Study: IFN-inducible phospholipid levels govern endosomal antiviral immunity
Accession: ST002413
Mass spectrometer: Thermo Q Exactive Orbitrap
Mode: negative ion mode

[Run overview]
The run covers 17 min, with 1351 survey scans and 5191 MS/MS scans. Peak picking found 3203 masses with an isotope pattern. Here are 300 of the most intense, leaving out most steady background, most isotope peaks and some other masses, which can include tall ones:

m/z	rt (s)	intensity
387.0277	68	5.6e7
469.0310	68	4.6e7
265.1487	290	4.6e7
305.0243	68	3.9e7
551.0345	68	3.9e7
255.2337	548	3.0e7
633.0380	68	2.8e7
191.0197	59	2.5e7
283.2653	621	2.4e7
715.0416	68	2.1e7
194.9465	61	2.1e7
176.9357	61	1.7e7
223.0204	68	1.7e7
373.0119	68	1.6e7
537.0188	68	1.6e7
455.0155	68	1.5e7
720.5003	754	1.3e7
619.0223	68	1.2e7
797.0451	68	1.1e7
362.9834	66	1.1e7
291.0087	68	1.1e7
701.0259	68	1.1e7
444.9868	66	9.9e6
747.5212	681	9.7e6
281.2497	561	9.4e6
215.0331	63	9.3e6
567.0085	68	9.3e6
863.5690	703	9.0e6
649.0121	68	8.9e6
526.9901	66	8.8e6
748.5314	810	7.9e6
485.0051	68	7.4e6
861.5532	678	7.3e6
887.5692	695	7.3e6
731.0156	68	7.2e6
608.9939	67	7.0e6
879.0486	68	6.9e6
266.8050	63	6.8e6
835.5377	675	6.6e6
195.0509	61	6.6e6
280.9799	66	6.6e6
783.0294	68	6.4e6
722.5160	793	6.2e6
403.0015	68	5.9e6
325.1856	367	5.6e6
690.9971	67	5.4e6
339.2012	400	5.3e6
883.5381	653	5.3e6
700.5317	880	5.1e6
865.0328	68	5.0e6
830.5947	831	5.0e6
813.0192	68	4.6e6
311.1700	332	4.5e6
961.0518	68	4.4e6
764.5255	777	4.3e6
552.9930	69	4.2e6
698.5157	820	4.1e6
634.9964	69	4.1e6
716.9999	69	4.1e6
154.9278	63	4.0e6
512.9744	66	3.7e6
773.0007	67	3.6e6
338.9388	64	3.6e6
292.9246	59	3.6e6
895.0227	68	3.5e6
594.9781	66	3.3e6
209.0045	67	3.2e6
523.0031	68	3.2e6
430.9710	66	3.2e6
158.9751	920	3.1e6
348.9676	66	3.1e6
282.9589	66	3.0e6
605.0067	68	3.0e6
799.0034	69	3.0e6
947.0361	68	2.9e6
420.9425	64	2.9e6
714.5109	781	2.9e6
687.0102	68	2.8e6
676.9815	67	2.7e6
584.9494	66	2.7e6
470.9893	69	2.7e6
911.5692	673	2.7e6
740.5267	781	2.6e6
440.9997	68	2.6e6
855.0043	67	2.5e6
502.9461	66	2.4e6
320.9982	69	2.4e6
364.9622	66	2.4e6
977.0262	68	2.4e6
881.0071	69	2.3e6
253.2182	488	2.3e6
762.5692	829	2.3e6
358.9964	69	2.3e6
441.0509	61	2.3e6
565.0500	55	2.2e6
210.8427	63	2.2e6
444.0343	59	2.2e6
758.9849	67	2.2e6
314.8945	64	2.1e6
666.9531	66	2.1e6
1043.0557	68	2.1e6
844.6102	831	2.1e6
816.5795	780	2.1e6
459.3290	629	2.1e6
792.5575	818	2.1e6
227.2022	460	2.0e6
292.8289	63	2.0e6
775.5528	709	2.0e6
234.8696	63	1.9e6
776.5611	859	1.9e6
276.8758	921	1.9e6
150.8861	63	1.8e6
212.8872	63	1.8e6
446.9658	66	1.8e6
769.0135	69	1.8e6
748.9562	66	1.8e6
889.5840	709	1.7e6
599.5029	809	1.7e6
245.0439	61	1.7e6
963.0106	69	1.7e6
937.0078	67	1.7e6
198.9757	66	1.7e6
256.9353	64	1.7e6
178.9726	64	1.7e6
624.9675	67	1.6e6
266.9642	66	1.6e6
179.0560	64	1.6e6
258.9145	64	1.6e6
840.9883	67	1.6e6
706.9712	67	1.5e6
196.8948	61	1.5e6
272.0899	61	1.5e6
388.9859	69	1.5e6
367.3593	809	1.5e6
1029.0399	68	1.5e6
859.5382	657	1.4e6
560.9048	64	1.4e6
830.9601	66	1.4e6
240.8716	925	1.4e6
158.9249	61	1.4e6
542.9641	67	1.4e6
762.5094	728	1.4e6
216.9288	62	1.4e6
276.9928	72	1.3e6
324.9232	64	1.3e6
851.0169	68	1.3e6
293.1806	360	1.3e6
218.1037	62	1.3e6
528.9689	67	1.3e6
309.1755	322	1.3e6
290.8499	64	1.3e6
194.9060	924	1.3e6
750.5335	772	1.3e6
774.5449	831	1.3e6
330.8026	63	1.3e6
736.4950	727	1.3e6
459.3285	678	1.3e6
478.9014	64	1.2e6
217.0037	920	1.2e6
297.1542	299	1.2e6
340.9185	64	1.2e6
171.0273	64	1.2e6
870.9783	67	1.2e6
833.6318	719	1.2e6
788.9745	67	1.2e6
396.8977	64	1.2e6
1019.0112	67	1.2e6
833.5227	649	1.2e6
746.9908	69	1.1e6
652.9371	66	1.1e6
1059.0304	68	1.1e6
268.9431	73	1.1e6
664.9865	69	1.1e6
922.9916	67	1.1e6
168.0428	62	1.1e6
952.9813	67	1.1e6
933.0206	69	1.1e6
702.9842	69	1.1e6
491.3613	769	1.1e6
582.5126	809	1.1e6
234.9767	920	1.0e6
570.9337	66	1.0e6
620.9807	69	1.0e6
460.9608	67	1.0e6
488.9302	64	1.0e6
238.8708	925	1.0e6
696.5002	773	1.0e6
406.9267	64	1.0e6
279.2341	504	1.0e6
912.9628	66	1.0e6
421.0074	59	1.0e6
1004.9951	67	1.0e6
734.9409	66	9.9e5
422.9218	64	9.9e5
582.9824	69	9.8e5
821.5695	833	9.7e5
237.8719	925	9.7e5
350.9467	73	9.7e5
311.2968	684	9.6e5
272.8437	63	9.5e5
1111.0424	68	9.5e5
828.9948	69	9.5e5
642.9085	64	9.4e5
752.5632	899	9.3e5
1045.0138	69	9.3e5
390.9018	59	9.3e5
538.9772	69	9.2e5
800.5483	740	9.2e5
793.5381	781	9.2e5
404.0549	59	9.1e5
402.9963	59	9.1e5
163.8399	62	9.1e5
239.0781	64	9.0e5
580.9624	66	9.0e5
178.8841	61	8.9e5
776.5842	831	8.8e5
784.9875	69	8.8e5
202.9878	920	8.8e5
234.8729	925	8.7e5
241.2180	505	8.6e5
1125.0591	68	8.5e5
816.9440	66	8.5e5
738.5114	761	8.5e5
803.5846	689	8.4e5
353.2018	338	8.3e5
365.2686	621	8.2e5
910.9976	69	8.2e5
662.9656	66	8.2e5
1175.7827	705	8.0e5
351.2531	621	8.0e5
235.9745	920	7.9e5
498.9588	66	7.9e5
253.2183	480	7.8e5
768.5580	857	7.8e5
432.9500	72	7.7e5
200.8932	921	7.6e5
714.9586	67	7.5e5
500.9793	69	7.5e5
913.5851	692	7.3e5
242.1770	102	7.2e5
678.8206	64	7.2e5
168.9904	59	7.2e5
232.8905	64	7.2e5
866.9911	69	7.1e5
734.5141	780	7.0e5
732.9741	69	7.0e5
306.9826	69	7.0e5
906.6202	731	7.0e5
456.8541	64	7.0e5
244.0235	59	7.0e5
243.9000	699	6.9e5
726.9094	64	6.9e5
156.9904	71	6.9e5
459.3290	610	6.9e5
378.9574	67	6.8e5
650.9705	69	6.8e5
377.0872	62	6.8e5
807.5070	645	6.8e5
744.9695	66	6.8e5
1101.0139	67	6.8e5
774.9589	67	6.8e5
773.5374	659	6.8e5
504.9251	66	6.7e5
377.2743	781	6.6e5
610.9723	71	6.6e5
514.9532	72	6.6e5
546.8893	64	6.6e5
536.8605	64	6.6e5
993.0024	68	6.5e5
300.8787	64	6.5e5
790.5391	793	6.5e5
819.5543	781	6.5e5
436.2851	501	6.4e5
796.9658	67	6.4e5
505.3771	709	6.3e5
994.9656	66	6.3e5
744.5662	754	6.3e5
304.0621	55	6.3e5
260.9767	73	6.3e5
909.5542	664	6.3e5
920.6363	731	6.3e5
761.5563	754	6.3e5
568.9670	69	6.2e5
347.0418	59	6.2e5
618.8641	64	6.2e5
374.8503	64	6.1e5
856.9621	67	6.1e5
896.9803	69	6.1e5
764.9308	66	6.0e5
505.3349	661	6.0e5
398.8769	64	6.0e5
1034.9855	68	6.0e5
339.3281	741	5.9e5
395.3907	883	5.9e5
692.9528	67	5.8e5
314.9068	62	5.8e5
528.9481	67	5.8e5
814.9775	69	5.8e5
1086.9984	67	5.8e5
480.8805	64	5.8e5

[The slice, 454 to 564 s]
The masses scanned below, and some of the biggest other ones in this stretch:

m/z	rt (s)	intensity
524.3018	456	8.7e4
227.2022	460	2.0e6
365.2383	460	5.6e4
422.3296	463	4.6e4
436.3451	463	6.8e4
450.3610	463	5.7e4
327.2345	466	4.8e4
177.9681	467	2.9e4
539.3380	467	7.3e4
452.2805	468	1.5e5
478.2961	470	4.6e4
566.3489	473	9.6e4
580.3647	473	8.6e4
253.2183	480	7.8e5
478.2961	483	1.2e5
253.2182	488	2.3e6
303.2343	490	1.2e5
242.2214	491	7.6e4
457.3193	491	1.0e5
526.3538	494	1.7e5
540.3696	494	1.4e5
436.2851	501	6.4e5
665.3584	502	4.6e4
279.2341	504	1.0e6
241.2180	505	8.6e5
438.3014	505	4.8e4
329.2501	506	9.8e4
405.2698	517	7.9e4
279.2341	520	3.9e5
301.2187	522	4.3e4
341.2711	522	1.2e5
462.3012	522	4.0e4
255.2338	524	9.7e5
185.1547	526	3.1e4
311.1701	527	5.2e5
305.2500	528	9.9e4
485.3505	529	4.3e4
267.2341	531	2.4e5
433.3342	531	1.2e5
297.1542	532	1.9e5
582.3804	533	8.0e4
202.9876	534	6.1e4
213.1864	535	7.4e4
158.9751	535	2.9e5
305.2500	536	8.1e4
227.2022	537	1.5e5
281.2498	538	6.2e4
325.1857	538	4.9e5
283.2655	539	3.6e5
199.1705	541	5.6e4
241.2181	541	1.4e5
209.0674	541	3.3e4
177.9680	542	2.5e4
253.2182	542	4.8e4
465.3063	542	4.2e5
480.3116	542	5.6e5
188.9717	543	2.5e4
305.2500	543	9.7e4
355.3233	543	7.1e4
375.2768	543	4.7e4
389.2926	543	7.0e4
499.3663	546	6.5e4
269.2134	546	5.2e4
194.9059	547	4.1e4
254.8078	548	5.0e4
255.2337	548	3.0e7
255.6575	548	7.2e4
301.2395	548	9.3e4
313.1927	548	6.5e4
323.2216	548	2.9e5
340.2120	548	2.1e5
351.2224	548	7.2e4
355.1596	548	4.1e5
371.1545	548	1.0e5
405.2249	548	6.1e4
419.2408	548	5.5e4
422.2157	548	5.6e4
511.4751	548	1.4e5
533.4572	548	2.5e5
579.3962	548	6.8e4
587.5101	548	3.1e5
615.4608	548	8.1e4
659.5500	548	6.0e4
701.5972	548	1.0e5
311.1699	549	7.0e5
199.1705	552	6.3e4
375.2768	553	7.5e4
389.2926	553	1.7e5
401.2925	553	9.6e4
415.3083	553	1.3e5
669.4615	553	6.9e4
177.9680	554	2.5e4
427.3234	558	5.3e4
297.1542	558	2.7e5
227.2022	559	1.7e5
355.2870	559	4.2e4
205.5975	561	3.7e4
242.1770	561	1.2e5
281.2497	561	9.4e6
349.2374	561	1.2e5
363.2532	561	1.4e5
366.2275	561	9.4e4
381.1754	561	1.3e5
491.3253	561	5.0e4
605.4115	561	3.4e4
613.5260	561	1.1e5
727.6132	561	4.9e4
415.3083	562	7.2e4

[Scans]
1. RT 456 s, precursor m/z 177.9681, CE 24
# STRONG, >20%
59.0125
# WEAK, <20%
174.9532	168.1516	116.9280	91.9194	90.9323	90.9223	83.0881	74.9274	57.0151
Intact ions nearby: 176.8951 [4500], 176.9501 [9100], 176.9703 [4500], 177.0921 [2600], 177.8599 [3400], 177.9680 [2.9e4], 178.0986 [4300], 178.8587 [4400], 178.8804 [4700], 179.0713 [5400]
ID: Likely inorganic or metal-containing ion. This scan alone may not settle the call.

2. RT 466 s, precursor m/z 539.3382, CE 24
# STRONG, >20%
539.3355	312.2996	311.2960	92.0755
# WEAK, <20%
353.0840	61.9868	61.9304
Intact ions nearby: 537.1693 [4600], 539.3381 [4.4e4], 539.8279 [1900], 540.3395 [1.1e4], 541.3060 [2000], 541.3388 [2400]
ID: Ion formula C26H52O9P-; adduct and structure open. Class: Glycerophospholipids.
Fragment ions: 311.2960 C20H39O2- | 539.3355 C26H52O9P- precursor

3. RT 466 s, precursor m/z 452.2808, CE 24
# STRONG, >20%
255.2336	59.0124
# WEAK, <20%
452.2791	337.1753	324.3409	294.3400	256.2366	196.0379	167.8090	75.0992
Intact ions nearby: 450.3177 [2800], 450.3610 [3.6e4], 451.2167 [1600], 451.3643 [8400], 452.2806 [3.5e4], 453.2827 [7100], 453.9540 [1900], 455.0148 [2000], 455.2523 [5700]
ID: Lipid: LPE 16:0 (C21H44NO7P, [M-H]-).
Fragment ions: 196.0379 C5H11NO5P- | 255.2336 C16H31O2- | 452.2791 C21H43NO7P- precursor

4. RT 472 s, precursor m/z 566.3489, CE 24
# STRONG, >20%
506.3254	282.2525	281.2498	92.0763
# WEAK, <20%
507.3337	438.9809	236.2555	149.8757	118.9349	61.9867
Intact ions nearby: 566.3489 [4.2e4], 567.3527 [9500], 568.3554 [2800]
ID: Level 3: LPC 18:1 | C26H52NO7P | [M+HCOO]-.
Fragment ions: 281.2498 C18H33O2- | 506.3254 C25H49NO7P- (loss of C2H4O2)

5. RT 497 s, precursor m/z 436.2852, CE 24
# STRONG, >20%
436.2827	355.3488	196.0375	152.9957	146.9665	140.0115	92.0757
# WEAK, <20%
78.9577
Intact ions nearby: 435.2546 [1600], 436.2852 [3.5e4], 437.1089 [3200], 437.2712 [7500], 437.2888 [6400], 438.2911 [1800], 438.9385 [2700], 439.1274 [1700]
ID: C21H43NO6P-; most likely C21H44NO6P as [M-H]-. No structure assigned. Class: Glycerophospholipids. This scan alone may not settle the call.
Fragment ions: 140.0115 C2H7NO4P- | 152.9957 C3H6O5P- | 196.0375 C5H11NO5P- | 436.2827 C21H43NO6P- precursor

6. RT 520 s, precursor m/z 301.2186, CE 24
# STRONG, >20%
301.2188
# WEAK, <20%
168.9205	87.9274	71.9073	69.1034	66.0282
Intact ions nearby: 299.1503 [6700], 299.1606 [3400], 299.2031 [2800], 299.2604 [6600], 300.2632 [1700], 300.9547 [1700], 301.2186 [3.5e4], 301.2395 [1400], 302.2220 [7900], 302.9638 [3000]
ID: Best ion formula, uncertain: C20H29O2-.

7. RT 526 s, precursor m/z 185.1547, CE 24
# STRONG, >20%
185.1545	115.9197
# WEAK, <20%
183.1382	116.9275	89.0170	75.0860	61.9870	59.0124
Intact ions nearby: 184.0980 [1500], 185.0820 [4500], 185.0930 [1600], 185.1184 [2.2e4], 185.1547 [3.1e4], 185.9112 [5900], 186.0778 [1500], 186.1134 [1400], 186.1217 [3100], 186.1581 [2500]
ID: Best ion formula, uncertain: C11H21O2-. This scan alone may not settle the call. The spectrum may be mixed.

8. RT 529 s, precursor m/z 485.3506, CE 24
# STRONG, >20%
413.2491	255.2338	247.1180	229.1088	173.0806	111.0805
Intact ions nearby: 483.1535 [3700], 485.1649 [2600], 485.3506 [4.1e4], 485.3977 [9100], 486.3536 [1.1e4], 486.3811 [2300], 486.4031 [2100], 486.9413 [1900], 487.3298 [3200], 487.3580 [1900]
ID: Ion formula C27H49O7-; adduct and structure open.

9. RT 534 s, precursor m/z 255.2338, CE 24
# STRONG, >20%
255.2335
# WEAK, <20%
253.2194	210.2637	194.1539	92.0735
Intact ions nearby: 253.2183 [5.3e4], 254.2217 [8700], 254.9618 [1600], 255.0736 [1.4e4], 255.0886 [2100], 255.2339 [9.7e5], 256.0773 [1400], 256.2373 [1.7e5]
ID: Best ion formula, uncertain: C16H31O2-.

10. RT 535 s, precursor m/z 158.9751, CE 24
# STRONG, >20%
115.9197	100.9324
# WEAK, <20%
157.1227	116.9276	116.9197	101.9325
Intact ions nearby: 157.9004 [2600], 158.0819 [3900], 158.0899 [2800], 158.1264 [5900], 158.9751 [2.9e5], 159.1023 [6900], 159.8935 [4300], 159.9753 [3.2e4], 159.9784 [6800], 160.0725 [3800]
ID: Likely inorganic or metal-containing ion.

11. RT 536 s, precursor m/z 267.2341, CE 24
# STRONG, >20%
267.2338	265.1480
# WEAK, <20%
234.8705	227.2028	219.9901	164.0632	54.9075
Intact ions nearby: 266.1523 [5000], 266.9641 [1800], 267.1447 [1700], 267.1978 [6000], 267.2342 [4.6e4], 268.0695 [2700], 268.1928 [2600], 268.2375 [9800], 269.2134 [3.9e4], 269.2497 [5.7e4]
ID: Best ion formula, uncertain: C17H31O2-.

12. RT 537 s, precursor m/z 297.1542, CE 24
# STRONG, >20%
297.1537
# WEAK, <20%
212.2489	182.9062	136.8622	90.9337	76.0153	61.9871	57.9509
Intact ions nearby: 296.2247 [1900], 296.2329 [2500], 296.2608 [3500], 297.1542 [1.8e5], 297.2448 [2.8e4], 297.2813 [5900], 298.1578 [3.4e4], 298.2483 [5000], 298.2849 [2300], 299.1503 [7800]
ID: Ion formula C16H25O3S-; adduct and structure open. This scan alone may not settle the call.

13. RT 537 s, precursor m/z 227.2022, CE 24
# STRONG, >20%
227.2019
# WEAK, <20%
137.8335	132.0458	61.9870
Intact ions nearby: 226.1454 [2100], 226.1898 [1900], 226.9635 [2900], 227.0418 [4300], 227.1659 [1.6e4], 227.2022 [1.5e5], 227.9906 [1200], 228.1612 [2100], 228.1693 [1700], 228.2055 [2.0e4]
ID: Ion formula C14H27O2-; adduct and structure open. This scan alone may not settle the call.

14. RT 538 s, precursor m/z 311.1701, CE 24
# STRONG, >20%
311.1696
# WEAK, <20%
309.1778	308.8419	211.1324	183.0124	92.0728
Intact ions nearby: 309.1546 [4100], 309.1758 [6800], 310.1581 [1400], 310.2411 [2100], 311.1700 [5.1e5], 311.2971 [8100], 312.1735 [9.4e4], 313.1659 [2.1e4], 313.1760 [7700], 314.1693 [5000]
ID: Best ion formula, uncertain: C17H27O3S-. This scan alone may not settle the call.

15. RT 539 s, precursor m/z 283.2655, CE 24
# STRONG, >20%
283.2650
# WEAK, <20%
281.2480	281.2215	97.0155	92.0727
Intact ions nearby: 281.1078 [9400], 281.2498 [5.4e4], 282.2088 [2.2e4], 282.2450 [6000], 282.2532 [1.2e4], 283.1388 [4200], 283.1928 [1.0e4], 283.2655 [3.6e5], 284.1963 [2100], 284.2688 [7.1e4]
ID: C18H35O2-; most likely C18H36O2 as [M-H]-. No structure assigned.

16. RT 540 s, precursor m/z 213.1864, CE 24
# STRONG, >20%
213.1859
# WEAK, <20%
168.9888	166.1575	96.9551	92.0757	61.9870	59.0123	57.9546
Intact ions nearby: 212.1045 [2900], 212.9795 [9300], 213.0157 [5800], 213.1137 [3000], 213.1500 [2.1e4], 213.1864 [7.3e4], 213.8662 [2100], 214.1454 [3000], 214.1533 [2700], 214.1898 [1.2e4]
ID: Best ion formula, uncertain: C13H25O2-. This scan alone may not settle the call.

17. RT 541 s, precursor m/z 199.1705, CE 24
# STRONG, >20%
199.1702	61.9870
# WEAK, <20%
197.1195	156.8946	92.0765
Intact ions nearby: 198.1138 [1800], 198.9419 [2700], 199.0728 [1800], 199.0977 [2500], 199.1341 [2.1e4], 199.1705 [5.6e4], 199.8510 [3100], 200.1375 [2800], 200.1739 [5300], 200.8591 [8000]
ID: Best ion formula, uncertain: C12H23O2-. This scan alone may not settle the call.

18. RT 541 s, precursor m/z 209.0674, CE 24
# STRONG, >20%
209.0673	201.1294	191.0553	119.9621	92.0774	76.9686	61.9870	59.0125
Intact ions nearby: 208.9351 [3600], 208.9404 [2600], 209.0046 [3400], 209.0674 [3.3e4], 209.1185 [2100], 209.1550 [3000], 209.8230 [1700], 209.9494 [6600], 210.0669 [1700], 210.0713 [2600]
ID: Likely inorganic or metal-containing ion. This scan alone may not settle the call.

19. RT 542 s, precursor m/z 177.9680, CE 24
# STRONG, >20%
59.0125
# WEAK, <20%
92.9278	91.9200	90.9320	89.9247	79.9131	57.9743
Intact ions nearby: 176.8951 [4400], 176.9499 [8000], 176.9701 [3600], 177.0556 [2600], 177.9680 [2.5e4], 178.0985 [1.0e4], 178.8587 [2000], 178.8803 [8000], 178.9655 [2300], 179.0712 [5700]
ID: Likely inorganic or metal-containing ion.

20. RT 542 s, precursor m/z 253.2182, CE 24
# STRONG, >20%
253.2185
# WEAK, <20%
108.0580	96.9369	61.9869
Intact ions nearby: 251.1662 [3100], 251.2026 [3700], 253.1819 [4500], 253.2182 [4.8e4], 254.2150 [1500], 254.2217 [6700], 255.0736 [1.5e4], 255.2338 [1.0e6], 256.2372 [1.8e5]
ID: Best ion formula, uncertain: C16H29O2-.

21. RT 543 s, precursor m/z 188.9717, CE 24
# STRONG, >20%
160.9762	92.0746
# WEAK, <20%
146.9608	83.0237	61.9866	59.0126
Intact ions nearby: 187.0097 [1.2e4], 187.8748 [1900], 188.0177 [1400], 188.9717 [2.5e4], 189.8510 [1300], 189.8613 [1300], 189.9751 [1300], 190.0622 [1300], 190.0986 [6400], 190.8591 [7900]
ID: Likely inorganic or metal-containing ion. This scan alone may not settle the call.

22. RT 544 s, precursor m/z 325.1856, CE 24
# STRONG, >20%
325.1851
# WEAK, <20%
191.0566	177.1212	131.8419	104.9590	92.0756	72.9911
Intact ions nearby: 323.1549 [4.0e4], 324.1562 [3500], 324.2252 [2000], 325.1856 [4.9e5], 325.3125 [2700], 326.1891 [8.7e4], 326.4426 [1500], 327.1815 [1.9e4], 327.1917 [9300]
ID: Ion formula C18H29O3S-; adduct and structure open. This scan alone may not settle the call.

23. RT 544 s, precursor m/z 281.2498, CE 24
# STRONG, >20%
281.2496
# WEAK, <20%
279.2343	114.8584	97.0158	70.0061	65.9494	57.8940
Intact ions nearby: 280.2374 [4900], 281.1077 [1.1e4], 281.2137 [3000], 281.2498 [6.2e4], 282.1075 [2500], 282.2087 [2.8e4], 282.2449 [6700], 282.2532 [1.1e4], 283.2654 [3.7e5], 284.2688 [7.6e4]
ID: Best ion formula, uncertain: C18H33O2-.

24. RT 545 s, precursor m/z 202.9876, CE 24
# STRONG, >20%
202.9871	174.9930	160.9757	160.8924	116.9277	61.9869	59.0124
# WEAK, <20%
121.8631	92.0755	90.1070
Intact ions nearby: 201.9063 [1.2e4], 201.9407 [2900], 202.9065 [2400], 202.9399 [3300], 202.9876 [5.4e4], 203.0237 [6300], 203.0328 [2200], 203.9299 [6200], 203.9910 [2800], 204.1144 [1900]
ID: Losses from the precursor: CO to 174.9930, C2H2O to 160.9757. No confident formula. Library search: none.

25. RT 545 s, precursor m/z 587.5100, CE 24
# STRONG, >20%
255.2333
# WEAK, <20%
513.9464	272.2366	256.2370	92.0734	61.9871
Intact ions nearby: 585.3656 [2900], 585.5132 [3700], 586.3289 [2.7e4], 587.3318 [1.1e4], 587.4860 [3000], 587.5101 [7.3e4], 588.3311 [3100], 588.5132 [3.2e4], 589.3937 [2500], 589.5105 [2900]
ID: Candidate ion formulas, none certain: C35H71O4S-, score 0.13. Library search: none.

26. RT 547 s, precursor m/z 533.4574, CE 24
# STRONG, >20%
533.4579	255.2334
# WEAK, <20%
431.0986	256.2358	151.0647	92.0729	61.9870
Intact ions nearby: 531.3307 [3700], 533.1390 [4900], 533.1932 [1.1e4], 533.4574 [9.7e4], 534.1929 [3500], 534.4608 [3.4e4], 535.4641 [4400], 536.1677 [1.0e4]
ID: Ion formula C32H62NaO4-; adduct and structure open. Another ion of the same compound would help confirm this.
Fragment ions: 255.2334 C16H31O2- | 533.4579 C32H62NaO4- precursor

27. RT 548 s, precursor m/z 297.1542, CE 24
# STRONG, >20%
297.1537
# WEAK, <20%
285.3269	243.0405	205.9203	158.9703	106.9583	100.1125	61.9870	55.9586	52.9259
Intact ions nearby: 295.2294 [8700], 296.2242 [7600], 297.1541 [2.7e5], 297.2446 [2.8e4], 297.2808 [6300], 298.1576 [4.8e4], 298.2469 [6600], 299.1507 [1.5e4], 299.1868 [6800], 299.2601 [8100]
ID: Ion formula C16H25O3S-; adduct and structure open. This scan alone may not settle the call.

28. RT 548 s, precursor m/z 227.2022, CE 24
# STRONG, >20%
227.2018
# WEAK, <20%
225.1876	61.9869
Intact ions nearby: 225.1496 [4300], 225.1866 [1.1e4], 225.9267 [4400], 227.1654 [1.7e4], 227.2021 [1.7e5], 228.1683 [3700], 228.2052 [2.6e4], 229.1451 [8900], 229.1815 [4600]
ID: Ion formula C14H27O2-; adduct and structure open. This scan alone may not settle the call.

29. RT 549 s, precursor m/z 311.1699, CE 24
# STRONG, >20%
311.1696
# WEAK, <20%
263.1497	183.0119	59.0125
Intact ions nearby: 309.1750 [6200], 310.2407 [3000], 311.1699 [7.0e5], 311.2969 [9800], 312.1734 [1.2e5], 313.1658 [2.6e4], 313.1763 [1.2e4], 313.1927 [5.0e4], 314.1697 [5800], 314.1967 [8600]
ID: C17H27O3S-; most likely C17H28O3S as [M-H]-. No structure assigned.
Fragment ions: 183.0119 C8H7O3S- | 311.1696 C17H27O3S- precursor
Chance of each structure for C17H28O3S [M-H]-: 4-undecan-3-ylbenzenesulfonic acid, CCCCCCCCC(CC)c1ccc(S(=O)(=O)O)cc1, p=0.06 | 4-undecylbenzenesulfonic acid, CCCCCCCCCCCc1ccc(S(=O)(=O)O)cc1, p=0.04 | other, p=0.90

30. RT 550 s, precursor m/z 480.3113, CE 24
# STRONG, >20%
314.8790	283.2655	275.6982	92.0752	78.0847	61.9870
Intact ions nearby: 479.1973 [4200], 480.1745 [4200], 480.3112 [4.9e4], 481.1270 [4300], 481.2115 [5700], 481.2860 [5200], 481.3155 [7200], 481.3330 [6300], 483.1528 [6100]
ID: Best ion formula, uncertain: C23H47NO7P-.
Fragment ions: 283.2655 C18H35O2-

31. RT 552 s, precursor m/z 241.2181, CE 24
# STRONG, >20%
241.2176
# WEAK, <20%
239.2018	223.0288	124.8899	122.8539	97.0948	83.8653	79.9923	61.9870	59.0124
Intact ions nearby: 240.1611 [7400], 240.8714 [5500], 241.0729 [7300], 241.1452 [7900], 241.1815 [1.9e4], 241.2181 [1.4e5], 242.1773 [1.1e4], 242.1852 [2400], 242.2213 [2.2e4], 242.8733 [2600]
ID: Best ion formula, uncertain: C15H29O2-. This scan alone may not settle the call.

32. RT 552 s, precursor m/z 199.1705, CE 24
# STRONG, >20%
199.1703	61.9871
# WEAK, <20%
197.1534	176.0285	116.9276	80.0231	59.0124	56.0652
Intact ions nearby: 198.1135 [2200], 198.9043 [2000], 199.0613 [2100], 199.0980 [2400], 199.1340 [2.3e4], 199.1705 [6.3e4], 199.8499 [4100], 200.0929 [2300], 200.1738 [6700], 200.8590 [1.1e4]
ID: Ion formula C12H23O2-; adduct and structure open. This scan alone may not settle the call.

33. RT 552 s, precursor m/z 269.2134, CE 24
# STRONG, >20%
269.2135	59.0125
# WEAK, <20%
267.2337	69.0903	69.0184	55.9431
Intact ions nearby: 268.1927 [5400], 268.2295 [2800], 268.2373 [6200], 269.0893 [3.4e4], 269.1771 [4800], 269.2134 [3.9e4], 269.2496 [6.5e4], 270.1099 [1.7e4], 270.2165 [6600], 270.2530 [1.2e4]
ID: Best ion formula, uncertain: C16H29O3-. The spectrum may be mixed.

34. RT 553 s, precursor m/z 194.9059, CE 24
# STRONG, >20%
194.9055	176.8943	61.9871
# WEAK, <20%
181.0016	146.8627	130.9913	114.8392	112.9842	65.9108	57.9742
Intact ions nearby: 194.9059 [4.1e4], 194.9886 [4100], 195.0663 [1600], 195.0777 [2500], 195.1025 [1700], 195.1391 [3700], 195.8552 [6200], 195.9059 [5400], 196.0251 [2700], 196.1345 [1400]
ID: Likely inorganic or metal-containing ion.

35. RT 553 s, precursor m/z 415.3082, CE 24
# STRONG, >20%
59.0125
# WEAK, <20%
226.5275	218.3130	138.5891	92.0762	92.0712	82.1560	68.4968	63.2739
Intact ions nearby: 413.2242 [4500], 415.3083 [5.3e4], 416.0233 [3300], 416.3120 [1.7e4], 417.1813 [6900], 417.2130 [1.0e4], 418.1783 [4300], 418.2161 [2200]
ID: Best ion formula, uncertain: C23H43O6-.

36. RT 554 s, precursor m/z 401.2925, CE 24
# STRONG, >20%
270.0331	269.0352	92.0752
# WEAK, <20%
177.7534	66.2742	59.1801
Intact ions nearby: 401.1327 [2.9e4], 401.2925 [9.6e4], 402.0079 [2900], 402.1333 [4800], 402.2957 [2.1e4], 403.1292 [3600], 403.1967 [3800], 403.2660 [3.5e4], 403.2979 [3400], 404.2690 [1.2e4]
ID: Best ion formula, uncertain: C22H41O6-. Much of the strong signal is not assigned to this ion.

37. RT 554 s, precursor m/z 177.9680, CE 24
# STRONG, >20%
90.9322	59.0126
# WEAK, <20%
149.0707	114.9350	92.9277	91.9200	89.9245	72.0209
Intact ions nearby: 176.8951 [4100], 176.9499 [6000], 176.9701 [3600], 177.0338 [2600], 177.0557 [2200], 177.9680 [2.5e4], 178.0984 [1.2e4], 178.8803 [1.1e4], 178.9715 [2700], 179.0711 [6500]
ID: Likely inorganic or metal-containing ion.

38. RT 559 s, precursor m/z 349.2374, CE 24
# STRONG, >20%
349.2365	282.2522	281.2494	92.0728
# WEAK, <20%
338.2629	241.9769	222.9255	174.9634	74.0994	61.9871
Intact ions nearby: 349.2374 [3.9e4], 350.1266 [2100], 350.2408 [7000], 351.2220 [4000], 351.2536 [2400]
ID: Best ion formula, uncertain: C19H34NaO4-. Another ion of the same compound would help confirm this. Much of the strong signal is not assigned to this ion.

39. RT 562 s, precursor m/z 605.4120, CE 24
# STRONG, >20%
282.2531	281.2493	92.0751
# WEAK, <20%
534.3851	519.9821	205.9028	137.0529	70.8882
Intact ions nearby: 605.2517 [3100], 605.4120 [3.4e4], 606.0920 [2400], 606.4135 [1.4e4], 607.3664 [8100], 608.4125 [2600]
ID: Candidate ion formulas, none certain: C32H63O6P2-, score 0.17. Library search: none.

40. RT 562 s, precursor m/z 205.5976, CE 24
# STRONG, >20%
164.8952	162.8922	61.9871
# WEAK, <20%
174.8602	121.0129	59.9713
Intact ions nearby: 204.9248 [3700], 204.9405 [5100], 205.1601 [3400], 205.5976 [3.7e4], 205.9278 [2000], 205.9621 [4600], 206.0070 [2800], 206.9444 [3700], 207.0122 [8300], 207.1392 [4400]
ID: Likely inorganic or metal-containing ion.

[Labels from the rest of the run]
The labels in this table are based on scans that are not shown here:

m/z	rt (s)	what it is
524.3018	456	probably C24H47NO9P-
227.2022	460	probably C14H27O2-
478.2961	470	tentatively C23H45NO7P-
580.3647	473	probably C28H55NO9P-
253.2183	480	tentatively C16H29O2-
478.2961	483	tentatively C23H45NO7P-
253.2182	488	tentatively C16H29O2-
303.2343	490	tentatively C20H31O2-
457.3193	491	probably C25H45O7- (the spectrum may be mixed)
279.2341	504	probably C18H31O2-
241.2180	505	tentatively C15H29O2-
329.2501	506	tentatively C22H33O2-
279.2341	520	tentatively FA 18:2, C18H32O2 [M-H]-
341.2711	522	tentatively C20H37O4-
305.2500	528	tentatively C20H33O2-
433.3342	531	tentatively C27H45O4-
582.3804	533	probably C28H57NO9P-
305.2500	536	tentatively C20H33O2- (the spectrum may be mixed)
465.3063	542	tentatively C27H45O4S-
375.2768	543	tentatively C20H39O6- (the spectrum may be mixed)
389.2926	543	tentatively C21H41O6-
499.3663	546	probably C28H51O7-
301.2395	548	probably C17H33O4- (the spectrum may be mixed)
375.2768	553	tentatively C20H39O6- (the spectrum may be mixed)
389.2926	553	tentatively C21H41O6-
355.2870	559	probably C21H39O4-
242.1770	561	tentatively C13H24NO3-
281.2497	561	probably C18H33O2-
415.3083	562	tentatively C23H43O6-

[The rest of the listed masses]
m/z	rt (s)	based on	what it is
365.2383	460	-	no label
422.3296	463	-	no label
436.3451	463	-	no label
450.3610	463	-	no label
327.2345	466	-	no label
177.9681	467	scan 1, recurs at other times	probably an inorganic or metal-containing ion (perhaps background, or a peak's tail)
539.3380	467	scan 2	C26H52O9P-
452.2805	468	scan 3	LPE 16:0, C21H44NO7P [M-H]-
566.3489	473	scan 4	LPC 18:1, C26H52NO7P [M+HCOO]-
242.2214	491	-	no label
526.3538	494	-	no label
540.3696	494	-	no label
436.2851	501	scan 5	probably C21H44NO6P [M-H]-
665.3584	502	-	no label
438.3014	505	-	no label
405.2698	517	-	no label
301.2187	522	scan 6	tentatively C20H29O2-
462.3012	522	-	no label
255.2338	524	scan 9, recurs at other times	tentatively C16H31O2- (perhaps background, or a peak's tail)
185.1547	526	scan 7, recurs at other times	tentatively C11H21O2- (the spectrum may be mixed) (perhaps background, or a peak's tail)
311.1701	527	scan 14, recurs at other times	tentatively C17H27O3S- (perhaps background, or a peak's tail)
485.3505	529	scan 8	probably C27H49O7-
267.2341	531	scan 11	tentatively C17H31O2-
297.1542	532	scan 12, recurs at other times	probably C16H25O3S- (perhaps background, or a peak's tail)
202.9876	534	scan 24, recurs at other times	no label (perhaps background, or a peak's tail)
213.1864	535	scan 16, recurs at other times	tentatively C13H25O2- (perhaps background, or a peak's tail)
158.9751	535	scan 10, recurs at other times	probably an inorganic or metal-containing ion (perhaps background, or a peak's tail)
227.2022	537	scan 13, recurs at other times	probably C14H27O2- (perhaps background, or a peak's tail)
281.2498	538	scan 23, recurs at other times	tentatively C18H33O2- (perhaps background, or a peak's tail)
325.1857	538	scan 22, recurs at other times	probably C18H29O3S- (perhaps background, or a peak's tail)
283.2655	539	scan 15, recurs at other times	probably C18H36O2 [M-H]- (perhaps background, or a peak's tail)
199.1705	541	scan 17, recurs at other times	tentatively C12H23O2- (perhaps background, or a peak's tail)
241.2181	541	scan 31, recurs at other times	tentatively C15H29O2- (perhaps background, or a peak's tail)
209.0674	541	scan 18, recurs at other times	probably an inorganic or metal-containing ion (perhaps background, or a peak's tail)
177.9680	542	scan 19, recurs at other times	probably an inorganic or metal-containing ion (perhaps background, or a peak's tail)
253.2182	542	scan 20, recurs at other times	tentatively C16H29O2- (perhaps background, or a peak's tail)
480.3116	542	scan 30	tentatively C23H47NO7P-
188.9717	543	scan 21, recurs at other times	probably an inorganic or metal-containing ion (perhaps background, or a peak's tail)
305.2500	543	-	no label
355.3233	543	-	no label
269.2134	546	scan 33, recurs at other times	tentatively C16H29O3- (the spectrum may be mixed) (perhaps background, or a peak's tail)
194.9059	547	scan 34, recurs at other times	probably an inorganic or metal-containing ion (perhaps background, or a peak's tail)
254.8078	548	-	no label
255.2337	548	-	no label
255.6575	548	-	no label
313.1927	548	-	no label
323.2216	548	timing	probably [M-H+HCOONa]- of the molecule that gives 301.2395 (C16H32O2)
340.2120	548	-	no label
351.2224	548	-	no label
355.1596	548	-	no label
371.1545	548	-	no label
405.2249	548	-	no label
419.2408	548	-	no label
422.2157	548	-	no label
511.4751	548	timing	probably [2M-H]- of the molecule that gives 301.2395 (C16H32O2)
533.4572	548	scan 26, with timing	probably [2M+Na-2H]- of the molecule that gives 301.2395 (C16H32O2)
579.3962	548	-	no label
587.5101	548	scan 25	no label
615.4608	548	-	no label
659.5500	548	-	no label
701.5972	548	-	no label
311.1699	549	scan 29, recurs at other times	probably C17H28O3S [M-H]- (perhaps background, or a peak's tail)
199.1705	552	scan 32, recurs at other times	probably C12H23O2- (perhaps background, or a peak's tail)
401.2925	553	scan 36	tentatively C22H41O6- (the spectrum may be mixed)
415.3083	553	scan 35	tentatively C23H43O6-
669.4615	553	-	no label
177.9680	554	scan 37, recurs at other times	probably an inorganic or metal-containing ion (perhaps background, or a peak's tail)
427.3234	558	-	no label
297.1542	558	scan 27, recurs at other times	probably C16H25O3S- (perhaps background, or a peak's tail)
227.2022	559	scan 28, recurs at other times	probably C14H27O2- (perhaps background, or a peak's tail)
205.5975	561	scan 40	probably an inorganic or metal-containing ion
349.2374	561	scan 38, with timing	probably [M-H+HCOONa]- of the molecule that gives 281.2497 (C18H34O2)
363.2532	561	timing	probably [M-H+CH3COONa]- of the molecule that gives 281.2497 (C18H34O2)
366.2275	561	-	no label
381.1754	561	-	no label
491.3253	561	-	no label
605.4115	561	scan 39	no label
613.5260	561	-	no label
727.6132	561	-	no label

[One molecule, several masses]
- At 548 s, 4 masses probably come from one molecule, C16H32O2: 301.2395 [M+HCOO]-, 323.2216 [M-H+HCOONa]-, 511.4751 [2M-H]- and 533.4572 [2M+Na-2H]-.
- At 561 s, 3 masses probably come from one molecule, C18H34O2: 281.2497 [M-H]-, 349.2374 [M-H+HCOONa]- and 363.2532 [M-H+CH3COONa]-.